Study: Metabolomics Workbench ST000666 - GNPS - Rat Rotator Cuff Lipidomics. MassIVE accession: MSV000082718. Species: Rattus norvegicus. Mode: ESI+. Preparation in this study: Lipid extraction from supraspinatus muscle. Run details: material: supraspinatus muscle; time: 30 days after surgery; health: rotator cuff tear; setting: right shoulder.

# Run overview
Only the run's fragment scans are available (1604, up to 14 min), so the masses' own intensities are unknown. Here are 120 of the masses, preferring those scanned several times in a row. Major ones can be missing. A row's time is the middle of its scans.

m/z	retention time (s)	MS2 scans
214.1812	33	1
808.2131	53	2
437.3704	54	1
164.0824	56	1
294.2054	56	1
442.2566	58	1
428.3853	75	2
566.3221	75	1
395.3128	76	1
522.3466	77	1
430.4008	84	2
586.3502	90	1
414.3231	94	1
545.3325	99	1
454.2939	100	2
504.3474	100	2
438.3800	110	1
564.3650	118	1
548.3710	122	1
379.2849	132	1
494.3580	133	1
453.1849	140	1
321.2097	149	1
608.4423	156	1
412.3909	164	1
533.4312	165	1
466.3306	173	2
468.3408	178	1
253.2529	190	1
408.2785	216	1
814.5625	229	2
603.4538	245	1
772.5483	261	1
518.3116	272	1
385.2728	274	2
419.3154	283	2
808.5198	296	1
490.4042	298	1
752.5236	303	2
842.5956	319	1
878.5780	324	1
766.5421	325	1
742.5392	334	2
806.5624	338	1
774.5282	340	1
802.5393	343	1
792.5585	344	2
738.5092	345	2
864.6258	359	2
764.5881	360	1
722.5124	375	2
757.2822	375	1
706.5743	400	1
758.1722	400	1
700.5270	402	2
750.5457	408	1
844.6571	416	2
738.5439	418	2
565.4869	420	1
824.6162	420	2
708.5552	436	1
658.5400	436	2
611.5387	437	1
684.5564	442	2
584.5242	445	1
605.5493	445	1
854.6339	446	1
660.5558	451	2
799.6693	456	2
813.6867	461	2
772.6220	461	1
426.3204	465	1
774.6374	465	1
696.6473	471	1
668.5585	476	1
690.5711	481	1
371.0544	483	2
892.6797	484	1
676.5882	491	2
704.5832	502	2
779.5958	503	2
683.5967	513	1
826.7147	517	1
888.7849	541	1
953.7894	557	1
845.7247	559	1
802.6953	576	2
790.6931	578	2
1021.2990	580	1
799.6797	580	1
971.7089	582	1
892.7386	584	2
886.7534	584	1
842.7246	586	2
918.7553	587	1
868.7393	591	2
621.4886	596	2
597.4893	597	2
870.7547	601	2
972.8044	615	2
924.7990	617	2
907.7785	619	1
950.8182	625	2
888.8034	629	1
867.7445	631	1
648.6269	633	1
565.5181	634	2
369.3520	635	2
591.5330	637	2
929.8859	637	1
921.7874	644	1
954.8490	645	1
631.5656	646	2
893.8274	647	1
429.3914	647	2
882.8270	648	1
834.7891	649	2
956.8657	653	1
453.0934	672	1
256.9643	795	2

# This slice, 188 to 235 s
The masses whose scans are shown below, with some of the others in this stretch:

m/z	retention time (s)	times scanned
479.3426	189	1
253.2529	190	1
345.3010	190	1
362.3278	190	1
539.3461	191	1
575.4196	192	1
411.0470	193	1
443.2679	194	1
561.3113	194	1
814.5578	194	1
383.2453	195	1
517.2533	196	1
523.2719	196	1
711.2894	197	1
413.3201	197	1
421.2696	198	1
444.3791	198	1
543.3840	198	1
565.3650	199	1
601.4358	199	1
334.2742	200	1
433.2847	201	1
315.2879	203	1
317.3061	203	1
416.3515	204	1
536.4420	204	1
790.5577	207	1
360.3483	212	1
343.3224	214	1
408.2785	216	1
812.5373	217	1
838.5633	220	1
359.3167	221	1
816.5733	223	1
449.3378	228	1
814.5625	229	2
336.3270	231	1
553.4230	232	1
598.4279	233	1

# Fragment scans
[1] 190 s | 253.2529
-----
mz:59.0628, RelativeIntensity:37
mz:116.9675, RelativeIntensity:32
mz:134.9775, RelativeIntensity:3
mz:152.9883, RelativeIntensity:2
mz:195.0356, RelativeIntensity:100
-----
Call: Best ion formula, uncertain: C17H33O+. May be an in-source fragment. Much of the strong signal is not assigned to this ion.

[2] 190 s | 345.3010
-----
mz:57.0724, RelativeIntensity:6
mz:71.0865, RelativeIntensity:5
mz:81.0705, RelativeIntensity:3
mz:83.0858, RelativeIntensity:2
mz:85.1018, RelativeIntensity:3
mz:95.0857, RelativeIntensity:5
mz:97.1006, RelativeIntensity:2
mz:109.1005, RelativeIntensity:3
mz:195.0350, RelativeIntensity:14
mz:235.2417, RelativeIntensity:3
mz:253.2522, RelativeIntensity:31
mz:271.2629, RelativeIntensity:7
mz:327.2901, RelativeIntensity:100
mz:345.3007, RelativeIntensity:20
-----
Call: Composition C20H41O4+; not identified further. Class: Glycerolipids.
Annotated peaks:
- 345.3007: C20H41O4+ (precursor)
- 327.2901: C20H39O3+ (H2O lost)
- 271.2629: C17H35O2+ (C3H6O2 lost)
- 253.2522: C17H33O+ (C3H8O3 lost)
- 95.0857: C7H11+
- 71.0865: C5H11+

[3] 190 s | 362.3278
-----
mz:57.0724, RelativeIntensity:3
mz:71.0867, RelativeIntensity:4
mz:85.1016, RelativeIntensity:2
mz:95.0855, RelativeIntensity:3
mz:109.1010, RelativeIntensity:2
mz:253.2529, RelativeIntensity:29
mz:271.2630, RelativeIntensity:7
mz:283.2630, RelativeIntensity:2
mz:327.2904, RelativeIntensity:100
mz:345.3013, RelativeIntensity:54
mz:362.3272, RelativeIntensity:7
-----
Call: Probably MG 17:0, C20H40O4, as [M+NH4]+.
Annotated peaks:
- 362.3272: C20H44NO4+ (precursor)
- 345.3013: C20H41O4+ (NH3 lost)
- 327.2904: C20H39O3+ (H2O + NH3 lost)
- 271.2630: C17H35O2+ (C3H9NO2 lost)
- 253.2529: C17H33O+

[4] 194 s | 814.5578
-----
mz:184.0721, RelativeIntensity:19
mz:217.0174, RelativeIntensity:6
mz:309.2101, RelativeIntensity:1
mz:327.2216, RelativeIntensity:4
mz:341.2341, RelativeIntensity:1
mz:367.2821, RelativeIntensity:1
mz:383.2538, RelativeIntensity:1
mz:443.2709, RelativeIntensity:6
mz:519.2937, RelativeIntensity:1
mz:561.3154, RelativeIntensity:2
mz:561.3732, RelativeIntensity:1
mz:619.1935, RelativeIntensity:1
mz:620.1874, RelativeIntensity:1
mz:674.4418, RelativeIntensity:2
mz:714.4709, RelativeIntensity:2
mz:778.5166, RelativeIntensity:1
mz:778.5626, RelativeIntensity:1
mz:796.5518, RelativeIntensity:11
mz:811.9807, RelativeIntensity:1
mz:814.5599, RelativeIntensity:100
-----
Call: Ion C44H81NO10P+, likely [M+H]+ of C44H80NO10P; structure open.
Annotated peaks:
- 814.5599: C44H81NO10P+ (precursor)
- 796.5518: C44H79NO9P+ (H2O lost)
- 714.4709: C38H69NO9P+ (C6H12O lost)
- 674.4418: C35H65NO9P+ (C9H16O lost)
- 561.3732: C26H58O10P+
- 561.3154: C28H50O9P+
- 383.2538: C18H40O6P+
- 367.2821: C22H39O4+

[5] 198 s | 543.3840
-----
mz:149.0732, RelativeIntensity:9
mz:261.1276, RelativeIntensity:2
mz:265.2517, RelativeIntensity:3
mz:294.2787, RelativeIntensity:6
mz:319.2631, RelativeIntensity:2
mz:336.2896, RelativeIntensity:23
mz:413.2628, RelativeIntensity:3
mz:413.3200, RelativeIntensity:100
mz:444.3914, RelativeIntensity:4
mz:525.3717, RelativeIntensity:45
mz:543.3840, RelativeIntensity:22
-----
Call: Ion C29H55N2O5S+, likely [M+H]+ of C29H54N2O5S; structure open.
Annotated peaks:
- 543.3840: C29H55N2O5S+ (precursor)
- 525.3717: C29H53N2O4S+ (H2O lost)
- 413.3200: C23H45N2O2S+ (C6H10O3 lost)
- 336.2896: C21H38NO2+
- 294.2787: C19H36NO+
Chance of each structure for C29H54N2O5S [M+H]+:
- 17% CCCCCCCCC=CCCCCCCCC(=O)SCCNC(=O)CCNC(=O)C(O)C(C)(C)CO (in silico)
- 83% not listed

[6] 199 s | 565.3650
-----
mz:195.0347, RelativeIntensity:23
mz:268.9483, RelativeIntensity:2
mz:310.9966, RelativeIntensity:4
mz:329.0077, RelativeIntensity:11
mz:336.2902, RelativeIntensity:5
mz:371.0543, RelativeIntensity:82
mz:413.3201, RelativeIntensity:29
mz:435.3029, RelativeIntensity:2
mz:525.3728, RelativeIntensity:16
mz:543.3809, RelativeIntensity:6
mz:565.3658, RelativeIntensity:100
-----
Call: Appears at about the same time as scan 5, and together they fit one molecule, C29H54N2O5S, as [M+H]+ there and [M+Na]+ here. So this ion is probably C29H54N2NaO5S+.

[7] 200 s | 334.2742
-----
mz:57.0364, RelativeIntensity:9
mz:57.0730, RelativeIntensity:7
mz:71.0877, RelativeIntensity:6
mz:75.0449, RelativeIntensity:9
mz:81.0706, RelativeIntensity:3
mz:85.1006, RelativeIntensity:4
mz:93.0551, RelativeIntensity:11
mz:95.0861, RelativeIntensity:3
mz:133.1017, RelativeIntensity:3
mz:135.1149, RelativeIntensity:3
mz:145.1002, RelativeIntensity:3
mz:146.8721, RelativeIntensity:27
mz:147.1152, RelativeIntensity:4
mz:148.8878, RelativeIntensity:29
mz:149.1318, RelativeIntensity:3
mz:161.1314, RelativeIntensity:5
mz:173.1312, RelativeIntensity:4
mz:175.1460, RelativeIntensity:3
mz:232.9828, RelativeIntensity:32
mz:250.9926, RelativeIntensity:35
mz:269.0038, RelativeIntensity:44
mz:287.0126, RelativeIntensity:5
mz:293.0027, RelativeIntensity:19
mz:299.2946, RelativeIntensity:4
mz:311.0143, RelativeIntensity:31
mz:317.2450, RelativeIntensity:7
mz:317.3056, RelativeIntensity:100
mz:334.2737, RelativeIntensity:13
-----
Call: Best ion formula, uncertain: C21H36NO2+. Much of the strong signal is not assigned to this ion.

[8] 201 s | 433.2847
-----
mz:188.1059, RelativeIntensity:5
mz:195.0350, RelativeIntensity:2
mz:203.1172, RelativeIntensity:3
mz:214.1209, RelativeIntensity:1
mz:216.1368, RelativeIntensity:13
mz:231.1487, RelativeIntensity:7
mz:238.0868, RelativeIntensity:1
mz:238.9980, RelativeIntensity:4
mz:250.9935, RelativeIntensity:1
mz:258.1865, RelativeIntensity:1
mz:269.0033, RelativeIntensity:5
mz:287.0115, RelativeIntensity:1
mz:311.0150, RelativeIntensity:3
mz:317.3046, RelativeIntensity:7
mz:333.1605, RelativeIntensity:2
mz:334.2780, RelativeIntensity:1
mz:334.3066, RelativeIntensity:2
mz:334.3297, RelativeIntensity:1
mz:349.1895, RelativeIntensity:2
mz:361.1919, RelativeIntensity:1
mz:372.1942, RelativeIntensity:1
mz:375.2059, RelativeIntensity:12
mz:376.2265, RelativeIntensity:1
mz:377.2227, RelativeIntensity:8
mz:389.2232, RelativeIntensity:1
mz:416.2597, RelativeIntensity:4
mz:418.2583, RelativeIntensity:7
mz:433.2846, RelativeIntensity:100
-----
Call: Composition C28H37N2O2+; not identified further. Class: Quinolines and derivatives.
Annotated peaks:
- 433.2846: C28H37N2O2+ (precursor)
- 416.2597: C28H34NO2+ (NH3 lost)
- 389.2232: C25H29N2O2+ (C3H8 lost)
- 377.2227: C24H29N2O2+ (C4H8 lost)
- 376.2265: C25H30NO2+ (C3H7N lost)
- 375.2059: C24H27N2O2+ (C4H10 lost)
- 361.1919: C23H25N2O2+ (C5H12 lost)
- 349.1895: C22H25N2O2+ (C6H12 lost)
- 333.1605: C21H21N2O2+ (C7H16 lost)
- 258.1865: C17H24NO+ (C11H13NO lost)
- 238.0868: C15H12NO2+ (C13H25N lost)
- 231.1487: C14H19N2O+
- 203.1172: C12H15N2O+
- 188.1059: C12H14NO+

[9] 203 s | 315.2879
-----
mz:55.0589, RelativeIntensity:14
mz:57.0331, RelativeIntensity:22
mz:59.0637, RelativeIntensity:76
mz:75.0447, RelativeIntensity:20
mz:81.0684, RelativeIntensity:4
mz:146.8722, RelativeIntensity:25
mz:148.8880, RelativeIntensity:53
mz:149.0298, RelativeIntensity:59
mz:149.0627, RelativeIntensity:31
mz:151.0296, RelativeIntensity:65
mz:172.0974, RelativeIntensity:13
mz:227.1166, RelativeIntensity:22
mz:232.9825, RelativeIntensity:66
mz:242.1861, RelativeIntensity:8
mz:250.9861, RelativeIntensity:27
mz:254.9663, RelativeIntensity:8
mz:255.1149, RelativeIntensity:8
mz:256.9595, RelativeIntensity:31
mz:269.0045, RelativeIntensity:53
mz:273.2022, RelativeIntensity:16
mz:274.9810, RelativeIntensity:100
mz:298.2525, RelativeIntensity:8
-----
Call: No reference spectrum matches. No formula scored well. Fragments with one fitting formula: 75.0447 C3H7O2+, 57.0331 C3H5O+.

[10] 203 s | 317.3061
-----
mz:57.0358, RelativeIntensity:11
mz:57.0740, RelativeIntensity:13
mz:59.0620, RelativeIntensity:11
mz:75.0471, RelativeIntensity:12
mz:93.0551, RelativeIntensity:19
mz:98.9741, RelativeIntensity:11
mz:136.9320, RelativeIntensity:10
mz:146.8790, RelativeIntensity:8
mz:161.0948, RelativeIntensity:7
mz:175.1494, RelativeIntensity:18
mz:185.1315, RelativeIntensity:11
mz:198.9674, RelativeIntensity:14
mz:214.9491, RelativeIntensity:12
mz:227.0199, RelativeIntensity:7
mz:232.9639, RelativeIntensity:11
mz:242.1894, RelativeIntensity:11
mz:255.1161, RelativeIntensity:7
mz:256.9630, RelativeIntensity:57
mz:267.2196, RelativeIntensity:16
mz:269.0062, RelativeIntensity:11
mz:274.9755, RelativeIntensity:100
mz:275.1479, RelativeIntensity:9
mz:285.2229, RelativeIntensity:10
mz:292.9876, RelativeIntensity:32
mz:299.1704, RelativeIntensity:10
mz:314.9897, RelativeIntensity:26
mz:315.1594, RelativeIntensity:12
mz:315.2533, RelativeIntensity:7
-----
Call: Best ion formula, uncertain: C19H41O3+. Much of the strong signal is not assigned to this ion.

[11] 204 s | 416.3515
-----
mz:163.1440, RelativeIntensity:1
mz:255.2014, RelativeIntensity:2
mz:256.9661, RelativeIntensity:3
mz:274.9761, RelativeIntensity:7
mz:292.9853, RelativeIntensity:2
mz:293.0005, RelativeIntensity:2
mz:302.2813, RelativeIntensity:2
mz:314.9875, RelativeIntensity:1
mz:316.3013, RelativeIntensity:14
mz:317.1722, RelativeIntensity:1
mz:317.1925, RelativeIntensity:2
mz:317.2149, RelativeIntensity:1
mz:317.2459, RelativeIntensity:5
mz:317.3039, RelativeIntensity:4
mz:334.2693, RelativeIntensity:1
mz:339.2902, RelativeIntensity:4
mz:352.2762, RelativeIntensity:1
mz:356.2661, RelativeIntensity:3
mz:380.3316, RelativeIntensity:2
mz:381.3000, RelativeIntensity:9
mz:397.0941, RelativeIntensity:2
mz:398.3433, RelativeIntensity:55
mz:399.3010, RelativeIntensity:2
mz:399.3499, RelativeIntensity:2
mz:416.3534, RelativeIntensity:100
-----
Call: Best ion formula, uncertain: C27H46NO2+. A better scan would help confirm this.
Annotated peaks:
- 416.3534: C27H46NO2+ (precursor)
- 398.3433: C27H44NO+ (H2O lost)
- 380.3316: C27H42N+ (2 H2O lost)
- 317.2459: C21H33O2+ (C6H13N lost)
- 316.3013: C22H38N+ (C5H8O2 lost)

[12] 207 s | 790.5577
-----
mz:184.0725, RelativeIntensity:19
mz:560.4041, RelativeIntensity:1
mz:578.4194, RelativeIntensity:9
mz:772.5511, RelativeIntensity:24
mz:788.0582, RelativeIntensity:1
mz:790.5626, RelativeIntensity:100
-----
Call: Composition C42H81NO10P+; not identified further. Class: Glycerophospholipids.
Annotated peaks:
- 790.5626: C42H81NO10P+ (precursor)
- 772.5511: C42H79NO9P+ (H2O lost)
- 578.4194: C30H61NO7P+
- 184.0725: C5H15NO4P+

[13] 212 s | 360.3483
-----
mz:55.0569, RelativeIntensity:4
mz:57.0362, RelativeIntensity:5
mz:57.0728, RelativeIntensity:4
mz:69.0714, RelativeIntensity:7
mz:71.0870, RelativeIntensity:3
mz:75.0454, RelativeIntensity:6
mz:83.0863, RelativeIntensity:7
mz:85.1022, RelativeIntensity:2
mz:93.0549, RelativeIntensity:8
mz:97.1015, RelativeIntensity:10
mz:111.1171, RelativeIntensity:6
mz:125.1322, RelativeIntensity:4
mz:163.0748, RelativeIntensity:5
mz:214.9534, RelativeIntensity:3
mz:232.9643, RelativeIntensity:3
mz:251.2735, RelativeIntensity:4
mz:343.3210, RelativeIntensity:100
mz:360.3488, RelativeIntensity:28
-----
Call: Tentatively the lipid MG O-18:1 (C21H42O3, [M+NH4]+).
Annotated peaks:
- 360.3488: C21H46NO3+ (precursor)
- 343.3210: C21H43O3+ (NH3 lost)
- 251.2735: C18H35+
- 111.1171: C8H15+
- 97.1015: C7H13+
- 93.0549: C3H9O3+
- 83.0863: C6H11+

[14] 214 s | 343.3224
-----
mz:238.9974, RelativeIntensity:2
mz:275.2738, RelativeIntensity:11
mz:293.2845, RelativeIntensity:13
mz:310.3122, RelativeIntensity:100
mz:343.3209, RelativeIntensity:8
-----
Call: Appears at about the same time as scan 13, and together they fit one molecule, C21H42O3, as [M+NH4]+ there and [M+H]+ here. So this ion is probably C21H43O3+.

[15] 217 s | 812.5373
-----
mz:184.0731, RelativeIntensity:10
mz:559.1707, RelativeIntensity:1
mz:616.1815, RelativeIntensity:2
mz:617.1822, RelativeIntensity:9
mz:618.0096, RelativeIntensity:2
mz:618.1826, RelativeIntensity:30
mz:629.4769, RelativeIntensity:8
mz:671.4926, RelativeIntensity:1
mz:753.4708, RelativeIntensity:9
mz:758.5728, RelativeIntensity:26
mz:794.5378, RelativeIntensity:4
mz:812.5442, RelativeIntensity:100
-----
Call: Best ion formula, uncertain: C42H80NNaO10P+. Another ion of the same compound would help confirm this.

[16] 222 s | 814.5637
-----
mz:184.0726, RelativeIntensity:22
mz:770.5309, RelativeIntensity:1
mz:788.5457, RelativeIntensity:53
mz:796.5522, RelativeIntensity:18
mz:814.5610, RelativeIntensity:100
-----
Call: Probably PC 36:4;O2, C44H80NO10P, as [M+H]+.
Annotated peaks:
- 814.5610: C44H81NO10P+ (precursor)
- 796.5522: C44H79NO9P+ (H2O lost)
- 788.5457: C42H79NO10P+ (C2H2 lost)
- 184.0726: C5H15NO4P+

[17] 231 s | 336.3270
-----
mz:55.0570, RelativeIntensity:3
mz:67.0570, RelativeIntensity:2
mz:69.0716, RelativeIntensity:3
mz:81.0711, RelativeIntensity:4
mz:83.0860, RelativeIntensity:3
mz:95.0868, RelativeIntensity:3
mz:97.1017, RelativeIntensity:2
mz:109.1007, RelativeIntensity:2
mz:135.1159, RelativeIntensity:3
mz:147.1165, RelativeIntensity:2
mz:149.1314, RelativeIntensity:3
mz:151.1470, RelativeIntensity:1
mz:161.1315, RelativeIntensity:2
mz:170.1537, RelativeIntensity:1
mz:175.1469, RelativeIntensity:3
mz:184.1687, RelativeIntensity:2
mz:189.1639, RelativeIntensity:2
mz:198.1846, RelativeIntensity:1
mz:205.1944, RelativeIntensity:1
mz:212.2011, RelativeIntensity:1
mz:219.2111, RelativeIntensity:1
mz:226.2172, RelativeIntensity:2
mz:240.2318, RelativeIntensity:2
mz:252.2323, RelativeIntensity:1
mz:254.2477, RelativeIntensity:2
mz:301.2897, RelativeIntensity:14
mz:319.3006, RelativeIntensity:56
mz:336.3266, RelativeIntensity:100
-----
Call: Composition C22H42NO+; not identified further.
Annotated peaks:
- 336.3266: C22H42NO+ (precursor)
- 319.3006: C22H39O+ (NH3 lost)
- 301.2897: C22H37+ (H2O + NH3 lost)
- 254.2477: C16H32NO+ (C6H10 lost)
- 240.2318: C15H30NO+ (C7H12 lost)
- 161.1315: C12H17+
- 147.1165: C11H15+
- 135.1159: C10H15+
- 83.0860: C6H11+

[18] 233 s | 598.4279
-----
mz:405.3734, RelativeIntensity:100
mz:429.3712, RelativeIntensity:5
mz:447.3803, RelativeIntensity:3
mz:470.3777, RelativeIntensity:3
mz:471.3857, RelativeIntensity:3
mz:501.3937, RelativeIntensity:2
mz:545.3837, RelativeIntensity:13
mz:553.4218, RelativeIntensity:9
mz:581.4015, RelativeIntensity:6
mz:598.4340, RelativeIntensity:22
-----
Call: Ion C33H60NO8+, likely [M+NH4]+ of C33H56O8; structure open.
Annotated peaks:
- 598.4340: C33H60NO8+ (precursor)
- 581.4015: C33H57O8+ (NH3 lost)
- 545.3837: C33H53O6+ (2 H2O + NH3 lost)
- 429.3712: C29H49O2+ (C4H11NO6 lost)
- 405.3734: C27H49O2+ (C6H11NO6 lost)
Chance of each structure for C33H56O8 [M+NH4]+:
- 21% CCCCCCCCCCCCCCCCCCCCCc1cc(O)cc(OC2OC(C(=O)O)C(O)C(O)C2O)c1 (in silico)
- 79% not listed

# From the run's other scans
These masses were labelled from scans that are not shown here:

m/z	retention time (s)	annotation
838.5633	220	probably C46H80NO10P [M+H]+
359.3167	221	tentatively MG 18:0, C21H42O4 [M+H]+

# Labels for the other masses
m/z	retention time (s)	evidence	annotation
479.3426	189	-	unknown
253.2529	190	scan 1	tentatively C17H33O+ (the spectrum may be mixed)
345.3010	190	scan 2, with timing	probably [M+H]+ of the molecule that gives 362.3278 (likely MG 17:0)
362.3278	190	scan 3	likely MG 17:0, C20H40O4 [M+NH4]+
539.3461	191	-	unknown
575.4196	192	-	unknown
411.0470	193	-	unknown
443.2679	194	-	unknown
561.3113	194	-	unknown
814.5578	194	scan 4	probably C44H80NO10P [M+H]+
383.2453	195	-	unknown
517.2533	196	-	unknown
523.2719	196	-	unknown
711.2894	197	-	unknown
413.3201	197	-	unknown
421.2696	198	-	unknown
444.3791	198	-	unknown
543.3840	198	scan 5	probably C29H54N2O5S [M+H]+
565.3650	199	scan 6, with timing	probably [M+Na]+ of the molecule that gives 543.3840 (C29H54N2O5S)
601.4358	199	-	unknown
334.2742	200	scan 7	tentatively C21H36NO2+ (the spectrum may be mixed)
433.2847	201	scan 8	C28H37N2O2+
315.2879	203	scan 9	unknown
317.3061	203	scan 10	tentatively C19H41O3+ (the spectrum may be mixed)
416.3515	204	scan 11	tentatively C27H46NO2+
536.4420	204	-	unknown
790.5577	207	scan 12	C42H81NO10P+
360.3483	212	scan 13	tentatively MG O-18:1, C21H42O3 [M+NH4]+
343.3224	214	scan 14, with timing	probably [M+H]+ of the molecule that gives 360.3483 (tentatively MG O-18:1)
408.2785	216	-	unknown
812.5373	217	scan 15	tentatively C42H80NNaO10P+
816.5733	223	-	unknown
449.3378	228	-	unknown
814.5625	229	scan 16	likely PC 36:4;O2, C44H80NO10P [M+H]+
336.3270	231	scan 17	C22H42NO+
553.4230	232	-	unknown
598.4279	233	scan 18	probably C33H56O8 [M+NH4]+

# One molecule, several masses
- At 190 s, 2 masses probably come from one molecule, likely MG 17:0 (C20H40O4): 362.3278 [M+NH4]+ and 345.3010 [M+H]+.
- At 198 s, 2 masses probably come from one molecule, C29H54N2O5S: 543.3840 [M+H]+ and 565.3650 [M+Na]+.
- At 212 s, 2 masses probably come from one molecule, tentatively MG O-18:1 (C21H42O3): 360.3483 [M+NH4]+ and 343.3224 [M+H]+.